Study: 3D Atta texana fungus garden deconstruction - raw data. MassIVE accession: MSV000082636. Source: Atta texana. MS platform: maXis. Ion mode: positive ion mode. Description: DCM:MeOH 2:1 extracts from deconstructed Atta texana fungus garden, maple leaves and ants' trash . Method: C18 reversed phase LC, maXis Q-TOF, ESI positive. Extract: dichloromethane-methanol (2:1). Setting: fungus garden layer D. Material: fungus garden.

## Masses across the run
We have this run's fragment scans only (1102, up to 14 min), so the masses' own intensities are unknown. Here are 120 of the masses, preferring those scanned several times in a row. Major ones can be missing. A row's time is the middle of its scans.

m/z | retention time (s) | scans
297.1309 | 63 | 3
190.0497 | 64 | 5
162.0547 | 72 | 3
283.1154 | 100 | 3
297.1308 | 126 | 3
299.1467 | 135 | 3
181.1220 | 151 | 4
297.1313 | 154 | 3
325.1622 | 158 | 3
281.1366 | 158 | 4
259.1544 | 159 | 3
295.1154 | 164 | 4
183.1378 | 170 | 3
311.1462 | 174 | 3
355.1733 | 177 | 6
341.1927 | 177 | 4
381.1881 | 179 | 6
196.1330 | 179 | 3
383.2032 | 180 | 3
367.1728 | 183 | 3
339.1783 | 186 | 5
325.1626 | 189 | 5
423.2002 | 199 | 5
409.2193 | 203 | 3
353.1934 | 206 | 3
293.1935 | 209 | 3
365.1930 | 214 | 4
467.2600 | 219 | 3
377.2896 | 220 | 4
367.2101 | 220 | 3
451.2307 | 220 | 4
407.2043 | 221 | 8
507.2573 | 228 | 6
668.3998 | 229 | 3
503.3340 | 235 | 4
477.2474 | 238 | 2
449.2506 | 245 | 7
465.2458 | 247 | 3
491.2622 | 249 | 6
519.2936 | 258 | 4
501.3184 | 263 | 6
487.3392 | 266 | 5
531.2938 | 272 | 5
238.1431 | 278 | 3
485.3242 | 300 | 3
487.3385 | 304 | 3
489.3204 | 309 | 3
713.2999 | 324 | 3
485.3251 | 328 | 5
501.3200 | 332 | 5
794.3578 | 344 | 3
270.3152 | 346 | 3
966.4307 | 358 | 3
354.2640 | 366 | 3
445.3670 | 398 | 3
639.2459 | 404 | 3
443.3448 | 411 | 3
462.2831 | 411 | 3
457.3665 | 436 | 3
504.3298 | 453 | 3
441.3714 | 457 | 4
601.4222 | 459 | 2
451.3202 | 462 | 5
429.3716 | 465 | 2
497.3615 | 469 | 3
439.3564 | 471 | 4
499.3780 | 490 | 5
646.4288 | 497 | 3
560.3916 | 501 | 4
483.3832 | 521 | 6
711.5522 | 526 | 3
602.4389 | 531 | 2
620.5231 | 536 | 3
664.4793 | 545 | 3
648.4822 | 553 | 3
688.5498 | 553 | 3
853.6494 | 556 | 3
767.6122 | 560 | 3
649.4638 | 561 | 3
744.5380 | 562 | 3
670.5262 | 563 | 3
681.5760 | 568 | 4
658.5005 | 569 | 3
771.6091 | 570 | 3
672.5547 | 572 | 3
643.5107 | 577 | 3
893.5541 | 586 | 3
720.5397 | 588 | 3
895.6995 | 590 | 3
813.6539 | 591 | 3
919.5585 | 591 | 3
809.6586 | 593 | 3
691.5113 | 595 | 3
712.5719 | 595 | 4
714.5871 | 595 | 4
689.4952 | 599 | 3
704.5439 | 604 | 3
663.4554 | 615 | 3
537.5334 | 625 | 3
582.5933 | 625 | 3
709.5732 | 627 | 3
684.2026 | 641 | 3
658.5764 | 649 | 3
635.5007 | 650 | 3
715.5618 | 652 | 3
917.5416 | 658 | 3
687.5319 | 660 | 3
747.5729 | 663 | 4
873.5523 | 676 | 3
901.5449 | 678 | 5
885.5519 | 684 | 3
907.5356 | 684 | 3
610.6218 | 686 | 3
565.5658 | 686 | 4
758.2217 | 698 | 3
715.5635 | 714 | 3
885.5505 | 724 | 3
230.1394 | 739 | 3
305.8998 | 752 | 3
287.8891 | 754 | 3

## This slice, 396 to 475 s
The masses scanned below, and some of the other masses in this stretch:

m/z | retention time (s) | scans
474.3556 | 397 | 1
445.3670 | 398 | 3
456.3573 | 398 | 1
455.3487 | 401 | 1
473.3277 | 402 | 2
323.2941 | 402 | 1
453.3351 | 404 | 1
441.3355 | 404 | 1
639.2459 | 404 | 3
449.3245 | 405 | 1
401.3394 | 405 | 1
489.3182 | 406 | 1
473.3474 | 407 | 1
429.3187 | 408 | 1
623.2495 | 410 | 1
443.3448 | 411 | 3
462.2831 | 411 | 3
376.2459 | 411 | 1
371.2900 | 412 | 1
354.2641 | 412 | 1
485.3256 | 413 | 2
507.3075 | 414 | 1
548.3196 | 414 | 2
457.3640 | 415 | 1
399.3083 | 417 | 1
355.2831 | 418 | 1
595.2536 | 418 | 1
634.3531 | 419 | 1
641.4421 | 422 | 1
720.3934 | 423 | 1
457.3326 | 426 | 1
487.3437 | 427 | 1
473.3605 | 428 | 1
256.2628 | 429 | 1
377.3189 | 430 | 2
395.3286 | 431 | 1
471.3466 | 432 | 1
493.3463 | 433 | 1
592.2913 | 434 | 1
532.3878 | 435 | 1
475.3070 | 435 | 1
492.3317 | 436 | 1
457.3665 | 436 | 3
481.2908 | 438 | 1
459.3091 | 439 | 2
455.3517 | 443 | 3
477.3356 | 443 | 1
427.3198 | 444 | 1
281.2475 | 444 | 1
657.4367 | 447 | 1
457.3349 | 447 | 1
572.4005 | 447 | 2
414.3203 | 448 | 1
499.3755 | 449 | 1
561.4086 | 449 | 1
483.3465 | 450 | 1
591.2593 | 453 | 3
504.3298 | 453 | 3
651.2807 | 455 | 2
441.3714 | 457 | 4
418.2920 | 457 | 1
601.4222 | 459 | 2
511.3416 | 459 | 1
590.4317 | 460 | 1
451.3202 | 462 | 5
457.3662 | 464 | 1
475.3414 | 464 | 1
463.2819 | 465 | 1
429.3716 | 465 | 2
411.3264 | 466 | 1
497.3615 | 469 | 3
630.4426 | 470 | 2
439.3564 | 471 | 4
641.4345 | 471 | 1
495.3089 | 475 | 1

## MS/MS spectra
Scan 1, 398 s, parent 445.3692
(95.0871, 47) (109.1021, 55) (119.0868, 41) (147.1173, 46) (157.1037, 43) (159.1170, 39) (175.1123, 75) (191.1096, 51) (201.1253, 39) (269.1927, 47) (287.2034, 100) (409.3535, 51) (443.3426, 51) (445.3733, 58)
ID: Low-mass fragments fit 159.1170 C12H15+, 147.1173 C11H15+.

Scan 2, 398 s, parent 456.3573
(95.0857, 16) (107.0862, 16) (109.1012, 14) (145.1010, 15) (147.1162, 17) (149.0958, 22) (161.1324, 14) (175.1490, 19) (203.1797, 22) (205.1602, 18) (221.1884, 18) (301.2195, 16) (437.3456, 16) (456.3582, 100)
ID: Likely formula C30H46O3 ([M+H]+, ion C30H47O3+). What was isolated is the M+1 isotope of that ion.

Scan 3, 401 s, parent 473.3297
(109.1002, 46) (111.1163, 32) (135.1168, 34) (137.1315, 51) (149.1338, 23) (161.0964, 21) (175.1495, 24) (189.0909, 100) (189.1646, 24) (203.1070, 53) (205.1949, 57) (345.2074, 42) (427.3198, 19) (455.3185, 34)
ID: Neutral losses: H2O to 455.3185. Low-mass fragments fit 137.1315 C10H17+, 135.1168 C10H15+, 111.1163 C8H15+.

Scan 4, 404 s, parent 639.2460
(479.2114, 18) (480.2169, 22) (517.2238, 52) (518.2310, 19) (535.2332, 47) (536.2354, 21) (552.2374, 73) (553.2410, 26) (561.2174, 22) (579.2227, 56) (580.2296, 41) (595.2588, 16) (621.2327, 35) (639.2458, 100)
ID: Likely formula C35H34N4O8 ([M+H]+, ion C35H35N4O8+). Likely class: Tetrapyrroles and derivatives.
Annotated peaks:
- 480.2169 = C31H30NO4+
- 518.2310 = C34H32NO4+
- 552.2374 = C34H34NO6+ loss of CHN3O2
- 579.2227 = C33H31N4O6+ loss of C2H4O2
- 621.2327 = C35H33N4O7+ loss of H2O
- 639.2458 = C35H35N4O8+ precursor

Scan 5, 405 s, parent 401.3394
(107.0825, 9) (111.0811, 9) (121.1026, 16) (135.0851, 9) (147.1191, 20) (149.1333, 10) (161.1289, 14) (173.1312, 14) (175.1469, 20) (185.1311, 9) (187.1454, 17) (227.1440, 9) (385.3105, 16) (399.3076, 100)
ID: Best ion formula, uncertain: C27H45O2+. This scan alone may not settle the call. Much of the strong signal is not assigned to this ion.

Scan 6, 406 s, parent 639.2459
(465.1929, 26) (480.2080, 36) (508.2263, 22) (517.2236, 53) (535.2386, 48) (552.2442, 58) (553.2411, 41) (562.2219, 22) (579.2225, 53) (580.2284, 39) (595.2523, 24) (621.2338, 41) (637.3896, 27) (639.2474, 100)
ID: Best ion formula, uncertain: C35H35N4O8+. This scan alone may not settle the call.

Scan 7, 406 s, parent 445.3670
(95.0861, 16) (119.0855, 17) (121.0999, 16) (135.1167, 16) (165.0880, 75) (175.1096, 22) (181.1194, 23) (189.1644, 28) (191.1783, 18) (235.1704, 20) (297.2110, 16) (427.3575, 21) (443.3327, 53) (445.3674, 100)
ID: Best ion formula, uncertain: C29H49O3+.

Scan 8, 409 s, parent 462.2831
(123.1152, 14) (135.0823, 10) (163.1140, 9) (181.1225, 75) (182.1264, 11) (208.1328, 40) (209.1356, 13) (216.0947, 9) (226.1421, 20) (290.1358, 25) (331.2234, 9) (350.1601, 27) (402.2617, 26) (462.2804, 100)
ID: Best ion formula, uncertain: C24H41NNaO6+.
Annotated peaks:
- 181.1225 = C11H17O2+
- 208.1328 = C12H18NO2+
- 226.1421 = C10H21NNaO3+
- 290.1358 = C14H21NNaO4+
- 331.2234 = C19H32NaO3+
- 402.2617 = C22H37NNaO4+ loss of C2H4O2
- 462.2804 = C24H41NNaO6+ precursor

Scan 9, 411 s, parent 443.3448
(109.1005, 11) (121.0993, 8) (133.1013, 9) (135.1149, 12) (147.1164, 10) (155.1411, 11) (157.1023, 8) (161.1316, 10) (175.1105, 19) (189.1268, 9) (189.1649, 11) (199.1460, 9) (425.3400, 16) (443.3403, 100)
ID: Low-mass fragments fit 161.1316 C12H17+, 147.1164 C11H15+, 109.1005 C8H13+.

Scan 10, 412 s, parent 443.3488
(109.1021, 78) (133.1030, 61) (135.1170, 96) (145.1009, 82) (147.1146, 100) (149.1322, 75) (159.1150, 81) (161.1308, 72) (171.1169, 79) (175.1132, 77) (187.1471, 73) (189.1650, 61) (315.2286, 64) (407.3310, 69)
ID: Best ion formula, uncertain: C29H47O3+. This scan alone may not settle the call.

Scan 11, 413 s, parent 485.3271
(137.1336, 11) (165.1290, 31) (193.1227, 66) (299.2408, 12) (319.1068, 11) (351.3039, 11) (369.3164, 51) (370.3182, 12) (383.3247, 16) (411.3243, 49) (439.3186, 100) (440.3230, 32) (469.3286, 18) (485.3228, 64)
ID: Best ion formula, uncertain: C30H45O5+. This scan alone may not settle the call.
Annotated peaks:
- 193.1227 = C12H17O2+
- 351.3039 = C26H39+
- 369.3164 = C26H41O+
- 411.3243 = C28H43O2+ loss of C2H2O3
- 439.3186 = C29H43O3+ loss of CH2O2
- 485.3228 = C30H45O5+ precursor

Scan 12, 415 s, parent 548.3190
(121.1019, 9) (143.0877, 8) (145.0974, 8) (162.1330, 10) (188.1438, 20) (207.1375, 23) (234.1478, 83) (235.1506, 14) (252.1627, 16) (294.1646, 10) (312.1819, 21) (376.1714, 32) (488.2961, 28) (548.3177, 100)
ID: Likely formula C28H47NO8 ([M+Na]+, ion C28H47NNaO8+). Likely class: Carboxylic acids and derivatives.
Annotated peaks:
- 188.1438 = C13H18N+
- 207.1375 = C13H19O2+
- 234.1478 = C14H20NO2+
- 376.1714 = C18H27NNaO6+
- 488.2961 = C26H43NNaO6+ loss of C2H4O2
- 548.3177 = C28H47NNaO8+ precursor

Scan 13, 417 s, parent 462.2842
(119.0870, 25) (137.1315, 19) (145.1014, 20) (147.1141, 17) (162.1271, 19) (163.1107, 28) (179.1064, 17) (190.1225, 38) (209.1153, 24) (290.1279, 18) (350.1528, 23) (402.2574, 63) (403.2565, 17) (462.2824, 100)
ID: Best ion formula, uncertain: C26H40NO6+.

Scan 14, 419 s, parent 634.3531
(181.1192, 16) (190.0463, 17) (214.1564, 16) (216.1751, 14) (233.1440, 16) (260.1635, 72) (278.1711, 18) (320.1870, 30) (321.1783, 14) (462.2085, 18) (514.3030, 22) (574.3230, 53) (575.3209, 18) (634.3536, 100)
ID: Unknown.

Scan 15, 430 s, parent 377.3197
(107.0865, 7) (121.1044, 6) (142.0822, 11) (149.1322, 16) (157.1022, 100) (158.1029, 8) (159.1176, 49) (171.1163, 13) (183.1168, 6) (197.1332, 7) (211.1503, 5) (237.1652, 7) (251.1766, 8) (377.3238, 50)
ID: Low-mass fragments fit 171.1163 C13H15+, 149.1322 C11H17+.

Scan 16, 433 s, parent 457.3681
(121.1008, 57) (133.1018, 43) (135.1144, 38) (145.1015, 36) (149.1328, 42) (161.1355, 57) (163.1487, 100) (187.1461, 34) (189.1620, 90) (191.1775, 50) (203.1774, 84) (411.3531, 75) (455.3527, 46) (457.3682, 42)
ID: Ion formula C30H49O3+; adduct and structure open.

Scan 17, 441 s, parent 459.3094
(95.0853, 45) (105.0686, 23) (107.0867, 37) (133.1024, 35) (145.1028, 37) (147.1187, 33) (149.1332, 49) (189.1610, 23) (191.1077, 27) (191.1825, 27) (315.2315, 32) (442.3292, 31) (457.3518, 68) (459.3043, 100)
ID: Low-mass fragments fit 95.0853 C7H11+.

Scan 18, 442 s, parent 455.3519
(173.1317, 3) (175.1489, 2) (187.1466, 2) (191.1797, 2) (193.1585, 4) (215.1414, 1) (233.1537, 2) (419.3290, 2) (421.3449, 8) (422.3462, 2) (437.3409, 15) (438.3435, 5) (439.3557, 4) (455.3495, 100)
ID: Likely formula C30H46O3 ([M+H]+, ion C30H47O3+).
Annotated peaks:
- 173.1317 = C13H17+
- 175.1489 = C13H19+
- 191.1797 = C14H23+
- 193.1585 = C13H21O+
- 233.1537 = C15H21O2+
- 419.3290 = C30H43O+ loss of 2 H2O
- 437.3409 = C30H45O2+ loss of H2O
- 455.3495 = C30H47O3+ precursor

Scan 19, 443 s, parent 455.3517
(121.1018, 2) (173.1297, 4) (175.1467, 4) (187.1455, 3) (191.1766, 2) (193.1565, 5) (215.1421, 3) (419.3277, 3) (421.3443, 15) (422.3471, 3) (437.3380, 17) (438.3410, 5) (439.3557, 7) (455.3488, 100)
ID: Ion formula C30H47O3+; adduct and structure open. This scan alone may not settle the call.

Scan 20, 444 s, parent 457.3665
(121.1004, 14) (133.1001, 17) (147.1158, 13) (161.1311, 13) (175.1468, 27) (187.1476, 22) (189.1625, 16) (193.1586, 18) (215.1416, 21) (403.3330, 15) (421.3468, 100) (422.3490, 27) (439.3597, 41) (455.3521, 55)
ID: Ion formula C30H49O3+; adduct and structure open. This scan alone may not settle the call.

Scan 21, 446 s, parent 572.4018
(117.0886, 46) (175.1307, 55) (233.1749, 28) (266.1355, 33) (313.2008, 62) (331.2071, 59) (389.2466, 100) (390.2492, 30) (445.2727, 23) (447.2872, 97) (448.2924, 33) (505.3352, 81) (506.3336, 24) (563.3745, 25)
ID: No confident match or formula.

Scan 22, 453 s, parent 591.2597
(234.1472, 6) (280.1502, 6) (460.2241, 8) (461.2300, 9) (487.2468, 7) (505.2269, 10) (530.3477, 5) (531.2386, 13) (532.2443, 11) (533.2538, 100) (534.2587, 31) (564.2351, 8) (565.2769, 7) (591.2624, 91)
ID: Best ion formula, uncertain: C35H35N4O5+. Another ion of the same compound would help confirm this.
Annotated peaks:
- 531.2386 = C33H31N4O3+ loss of C2H4O2
- 532.2443 = C33H32N4O3+•
- 533.2538 = C33H33N4O3+ loss of C2H2O2
- 591.2624 = C35H35N4O5+ precursor

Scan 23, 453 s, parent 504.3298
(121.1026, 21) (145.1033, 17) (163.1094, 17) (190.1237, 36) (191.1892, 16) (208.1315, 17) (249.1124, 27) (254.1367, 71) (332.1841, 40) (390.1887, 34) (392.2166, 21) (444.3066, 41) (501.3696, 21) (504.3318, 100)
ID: Best ion formula, uncertain: C27H47NNaO6+. This scan alone may not settle the call.
Annotated peaks:
- 163.1094 = C9H16NaO+
- 208.1315 = C10H19NNaO2+
- 249.1124 = C14H17O4+
- 254.1367 = C11H21NNaO4+
- 332.1841 = C17H27NNaO4+
- 390.1887 = C19H29NNaO6+
- 392.2166 = C20H33NaO6+•
- 444.3066 = C25H43NNaO4+ loss of C2H4O2
- 504.3318 = C27H47NNaO6+ precursor

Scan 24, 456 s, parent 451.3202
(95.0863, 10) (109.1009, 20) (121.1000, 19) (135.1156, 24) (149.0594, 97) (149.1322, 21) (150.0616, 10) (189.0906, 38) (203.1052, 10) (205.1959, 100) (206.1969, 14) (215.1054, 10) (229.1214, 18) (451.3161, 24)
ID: Best ion formula, uncertain: C30H43O3+.
Annotated peaks:
- 95.0863 = C7H11+
- 109.1009 = C8H13+
- 149.0594 = C9H9O2+
- 149.1322 = C11H17+
- 189.0906 = C12H13O2+
- 205.1959 = C15H25+
- 215.1054 = C14H15O2+
- 229.1214 = C15H17O2+
- 451.3161 = C30H43O3+ precursor

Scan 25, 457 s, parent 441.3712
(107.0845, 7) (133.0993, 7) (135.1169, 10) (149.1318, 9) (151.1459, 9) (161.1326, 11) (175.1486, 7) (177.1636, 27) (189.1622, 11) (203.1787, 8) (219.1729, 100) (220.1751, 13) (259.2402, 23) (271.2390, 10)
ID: Ion formula C30H49O2+; adduct and structure open. This scan alone may not settle the call.

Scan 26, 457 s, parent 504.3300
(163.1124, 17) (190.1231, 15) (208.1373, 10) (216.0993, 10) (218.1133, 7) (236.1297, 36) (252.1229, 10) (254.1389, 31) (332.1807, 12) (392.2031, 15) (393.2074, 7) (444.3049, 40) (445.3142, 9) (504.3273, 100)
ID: Best ion formula, uncertain: C27H47NNaO6+.

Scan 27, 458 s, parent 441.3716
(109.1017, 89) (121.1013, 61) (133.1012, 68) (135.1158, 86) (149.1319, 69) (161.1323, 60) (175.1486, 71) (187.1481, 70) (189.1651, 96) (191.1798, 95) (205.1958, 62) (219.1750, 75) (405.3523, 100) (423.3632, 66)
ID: Ion formula C30H49O2+; adduct and structure open. Likely class: Prenol lipids.
Annotated peaks:
- 109.1017 = C8H13+
- 135.1158 = C10H15+
- 149.1319 = C11H17+
- 161.1323 = C12H17+
- 175.1486 = C13H19+
- 187.1481 = C14H19+
- 191.1798 = C14H23+
- 205.1958 = C15H25+
- 219.1750 = C15H23O+
- 405.3523 = C30H45+ loss of 2 H2O
- 423.3632 = C30H47O+ loss of H2O

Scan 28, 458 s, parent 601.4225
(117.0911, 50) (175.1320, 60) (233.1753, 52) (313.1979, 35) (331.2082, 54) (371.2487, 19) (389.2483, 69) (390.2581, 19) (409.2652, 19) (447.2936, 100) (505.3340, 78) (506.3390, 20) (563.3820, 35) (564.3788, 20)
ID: Low-mass fragments fit 117.0911 C6H13O2+.

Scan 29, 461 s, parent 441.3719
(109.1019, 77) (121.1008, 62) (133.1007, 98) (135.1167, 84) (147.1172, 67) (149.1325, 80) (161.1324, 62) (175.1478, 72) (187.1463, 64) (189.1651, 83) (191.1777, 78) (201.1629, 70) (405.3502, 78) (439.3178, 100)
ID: Ion formula C30H49O2+; adduct and structure open. Likely class: Prenol lipids. This scan alone may not settle the call.
Annotated peaks:
- 109.1019 = C8H13+
- 135.1167 = C10H15+
- 147.1172 = C11H15+
- 149.1325 = C11H17+
- 161.1324 = C12H17+
- 175.1478 = C13H19+
- 201.1629 = C15H21+
- 405.3502 = C30H45+ loss of 2 H2O

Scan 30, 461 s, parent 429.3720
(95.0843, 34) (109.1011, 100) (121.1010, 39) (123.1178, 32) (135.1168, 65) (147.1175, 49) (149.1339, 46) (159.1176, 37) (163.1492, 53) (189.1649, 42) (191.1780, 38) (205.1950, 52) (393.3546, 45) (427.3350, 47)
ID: Ion formula C29H49O2+; adduct and structure open.

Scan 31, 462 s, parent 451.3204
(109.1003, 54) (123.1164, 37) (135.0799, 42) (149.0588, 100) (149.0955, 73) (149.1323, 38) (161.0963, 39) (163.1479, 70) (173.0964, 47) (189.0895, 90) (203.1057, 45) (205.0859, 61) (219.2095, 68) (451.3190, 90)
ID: Best ion formula, uncertain: C30H43O3+.
Annotated peaks:
- 109.1003 = C8H13+
- 123.1164 = C9H15+
- 135.0799 = C9H11O+
- 149.0588 = C9H9O2+
- 149.0955 = C10H13O+
- 149.1323 = C11H17+
- 161.0963 = C11H13O+
- 163.1479 = C12H19+
- 173.0964 = C12H13O+
- 203.1057 = C13H15O2+
- 205.0859 = C12H13O3+
- 219.2095 = C16H27+
- 451.3190 = C30H43O3+ precursor

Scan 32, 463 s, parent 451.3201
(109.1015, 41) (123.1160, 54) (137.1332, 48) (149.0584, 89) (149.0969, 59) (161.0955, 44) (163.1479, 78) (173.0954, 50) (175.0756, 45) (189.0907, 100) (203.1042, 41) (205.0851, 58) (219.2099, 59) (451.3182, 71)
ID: Best ion formula, uncertain: C30H43O3+.
Annotated peaks:
- 109.1015 = C8H13+
- 123.1160 = C9H15+
- 137.1332 = C10H17+
- 149.0969 = C10H13O+
- 161.0955 = C11H13O+
- 163.1479 = C12H19+
- 173.0954 = C12H13O+
- 175.0756 = C11H11O2+
- 189.0907 = C12H13O2+
- 205.0851 = C12H13O3+
- 219.2099 = C16H27+
- 451.3182 = C30H43O3+ precursor

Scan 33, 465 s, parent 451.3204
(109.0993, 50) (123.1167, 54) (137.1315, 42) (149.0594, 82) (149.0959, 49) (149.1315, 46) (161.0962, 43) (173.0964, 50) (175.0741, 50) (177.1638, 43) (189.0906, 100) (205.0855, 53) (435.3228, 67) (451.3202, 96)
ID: Best ion formula, uncertain: C30H43O3+.
Annotated peaks:
- 123.1167 = C9H15+
- 137.1315 = C10H17+
- 149.0594 = C9H9O2+
- 149.0959 = C10H13O+
- 149.1315 = C11H17+
- 161.0962 = C11H13O+
- 173.0964 = C12H13O+
- 177.1638 = C13H21+
- 189.0906 = C12H13O2+
- 205.0855 = C12H13O3+
- 451.3202 = C30H43O3+ precursor

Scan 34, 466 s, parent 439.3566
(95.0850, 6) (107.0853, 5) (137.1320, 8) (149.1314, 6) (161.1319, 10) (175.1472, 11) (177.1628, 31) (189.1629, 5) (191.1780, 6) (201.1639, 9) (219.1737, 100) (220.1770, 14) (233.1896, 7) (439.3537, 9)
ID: Ion formula C30H47O2+; adduct and structure open. Likely class: Prenol lipids.
Annotated peaks:
- 95.0850 = C7H11+
- 107.0853 = C8H11+
- 137.1320 = C10H17+
- 149.1314 = C11H17+
- 161.1319 = C12H17+
- 175.1472 = C13H19+
- 177.1628 = C13H21+
- 189.1629 = C14H21+
- 201.1639 = C15H21+
- 219.1737 = C15H23O+
- 233.1896 = C16H25O+
- 439.3537 = C30H47O2+ precursor

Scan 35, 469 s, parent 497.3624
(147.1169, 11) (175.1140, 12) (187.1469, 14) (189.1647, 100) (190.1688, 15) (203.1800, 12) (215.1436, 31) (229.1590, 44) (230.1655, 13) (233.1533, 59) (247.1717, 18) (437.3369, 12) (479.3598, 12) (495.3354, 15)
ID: Ion formula C32H49O4+; adduct and structure open. This scan alone may not settle the call.

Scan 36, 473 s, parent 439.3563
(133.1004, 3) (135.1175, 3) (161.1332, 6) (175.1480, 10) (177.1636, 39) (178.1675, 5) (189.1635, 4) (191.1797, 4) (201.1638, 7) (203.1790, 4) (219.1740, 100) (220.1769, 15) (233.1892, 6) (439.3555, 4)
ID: Ion formula C30H47O2+; adduct and structure open. Likely class: Prenol lipids.
Annotated peaks:
- 161.1332 = C12H17+
- 175.1480 = C13H19+
- 177.1636 = C13H21+
- 201.1638 = C15H21+
- 203.1790 = C15H23+
- 219.1740 = C15H23O+
- 233.1892 = C16H25O+
- 439.3555 = C30H47O2+ precursor

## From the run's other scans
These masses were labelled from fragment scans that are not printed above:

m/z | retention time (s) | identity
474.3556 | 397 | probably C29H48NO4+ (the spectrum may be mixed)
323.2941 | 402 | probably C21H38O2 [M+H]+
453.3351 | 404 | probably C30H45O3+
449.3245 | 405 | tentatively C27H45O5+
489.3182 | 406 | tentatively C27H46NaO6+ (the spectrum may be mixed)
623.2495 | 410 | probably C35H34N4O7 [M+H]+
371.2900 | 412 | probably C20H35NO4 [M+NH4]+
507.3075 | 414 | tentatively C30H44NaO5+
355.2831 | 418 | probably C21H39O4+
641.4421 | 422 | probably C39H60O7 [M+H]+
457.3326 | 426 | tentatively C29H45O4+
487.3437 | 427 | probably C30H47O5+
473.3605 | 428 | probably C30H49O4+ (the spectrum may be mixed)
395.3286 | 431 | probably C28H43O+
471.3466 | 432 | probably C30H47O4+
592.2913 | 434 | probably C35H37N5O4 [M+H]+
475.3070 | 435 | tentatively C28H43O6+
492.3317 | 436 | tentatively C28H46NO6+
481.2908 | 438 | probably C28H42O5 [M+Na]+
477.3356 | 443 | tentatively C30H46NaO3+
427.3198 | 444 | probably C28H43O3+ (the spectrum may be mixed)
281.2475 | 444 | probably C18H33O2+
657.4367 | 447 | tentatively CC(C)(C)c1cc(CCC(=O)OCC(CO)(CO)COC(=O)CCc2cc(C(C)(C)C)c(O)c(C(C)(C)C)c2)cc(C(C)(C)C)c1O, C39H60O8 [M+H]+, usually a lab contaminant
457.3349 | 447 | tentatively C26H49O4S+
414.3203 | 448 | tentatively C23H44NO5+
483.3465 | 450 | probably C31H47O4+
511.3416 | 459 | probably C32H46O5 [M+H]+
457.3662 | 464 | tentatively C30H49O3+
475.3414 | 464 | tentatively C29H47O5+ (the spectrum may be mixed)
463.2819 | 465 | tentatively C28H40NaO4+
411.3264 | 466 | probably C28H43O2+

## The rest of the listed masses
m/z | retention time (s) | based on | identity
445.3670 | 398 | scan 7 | tentatively C29H49O3+
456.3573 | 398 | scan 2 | perhaps an isotope peak of C30H47O3+
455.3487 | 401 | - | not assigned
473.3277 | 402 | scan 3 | not assigned
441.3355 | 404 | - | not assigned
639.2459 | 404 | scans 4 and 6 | probably C35H34N4O8 [M+H]+
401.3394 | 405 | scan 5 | tentatively C27H45O2+ (the spectrum may be mixed)
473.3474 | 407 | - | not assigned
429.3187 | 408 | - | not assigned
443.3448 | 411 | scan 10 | tentatively C29H47O3+
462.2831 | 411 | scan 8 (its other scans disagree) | tentatively C24H41NNaO6+
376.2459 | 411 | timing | probably [M+Na]+ of the molecule that gives 371.2900 (C20H35NO4)
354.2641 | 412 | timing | probably [M+H]+ of the molecule that gives 371.2900 (C20H35NO4)
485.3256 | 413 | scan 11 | tentatively C30H45O5+
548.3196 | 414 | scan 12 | probably C28H47NO8 [M+Na]+
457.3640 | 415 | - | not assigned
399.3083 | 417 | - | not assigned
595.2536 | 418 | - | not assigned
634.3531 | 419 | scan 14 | not assigned
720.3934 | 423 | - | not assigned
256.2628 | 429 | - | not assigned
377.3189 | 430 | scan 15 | not assigned
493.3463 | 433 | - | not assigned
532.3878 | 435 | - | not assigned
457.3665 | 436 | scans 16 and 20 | probably C30H49O3+
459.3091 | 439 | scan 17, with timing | probably [M+H]+ of the molecule that gives 481.2908 (C28H42O5)
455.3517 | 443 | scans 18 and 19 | probably C30H46O3 [M+H]+
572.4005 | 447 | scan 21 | not assigned
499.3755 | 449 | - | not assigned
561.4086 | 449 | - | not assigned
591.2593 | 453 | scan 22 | tentatively C35H35N4O5+
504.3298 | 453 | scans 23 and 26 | tentatively C27H47NNaO6+
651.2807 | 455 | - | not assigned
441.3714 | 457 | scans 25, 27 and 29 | probably C30H49O2+
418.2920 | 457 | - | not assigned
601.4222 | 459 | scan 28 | not assigned
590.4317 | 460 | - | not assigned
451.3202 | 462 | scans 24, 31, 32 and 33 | tentatively C30H43O3+
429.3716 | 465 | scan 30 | probably C29H49O2+
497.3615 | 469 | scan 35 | probably C32H49O4+
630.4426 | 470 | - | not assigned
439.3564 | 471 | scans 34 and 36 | C30H47O2+
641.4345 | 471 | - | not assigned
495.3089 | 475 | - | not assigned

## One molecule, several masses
- At 412 s, 3 masses probably come from one molecule, C20H35NO4: 371.2900 [M+NH4]+, 354.2641 [M+H]+ and 376.2459 [M+Na]+.
- At 438 s, 2 masses probably come from one molecule, C28H42O5: 481.2908 [M+Na]+ and 459.3091 [M+H]+.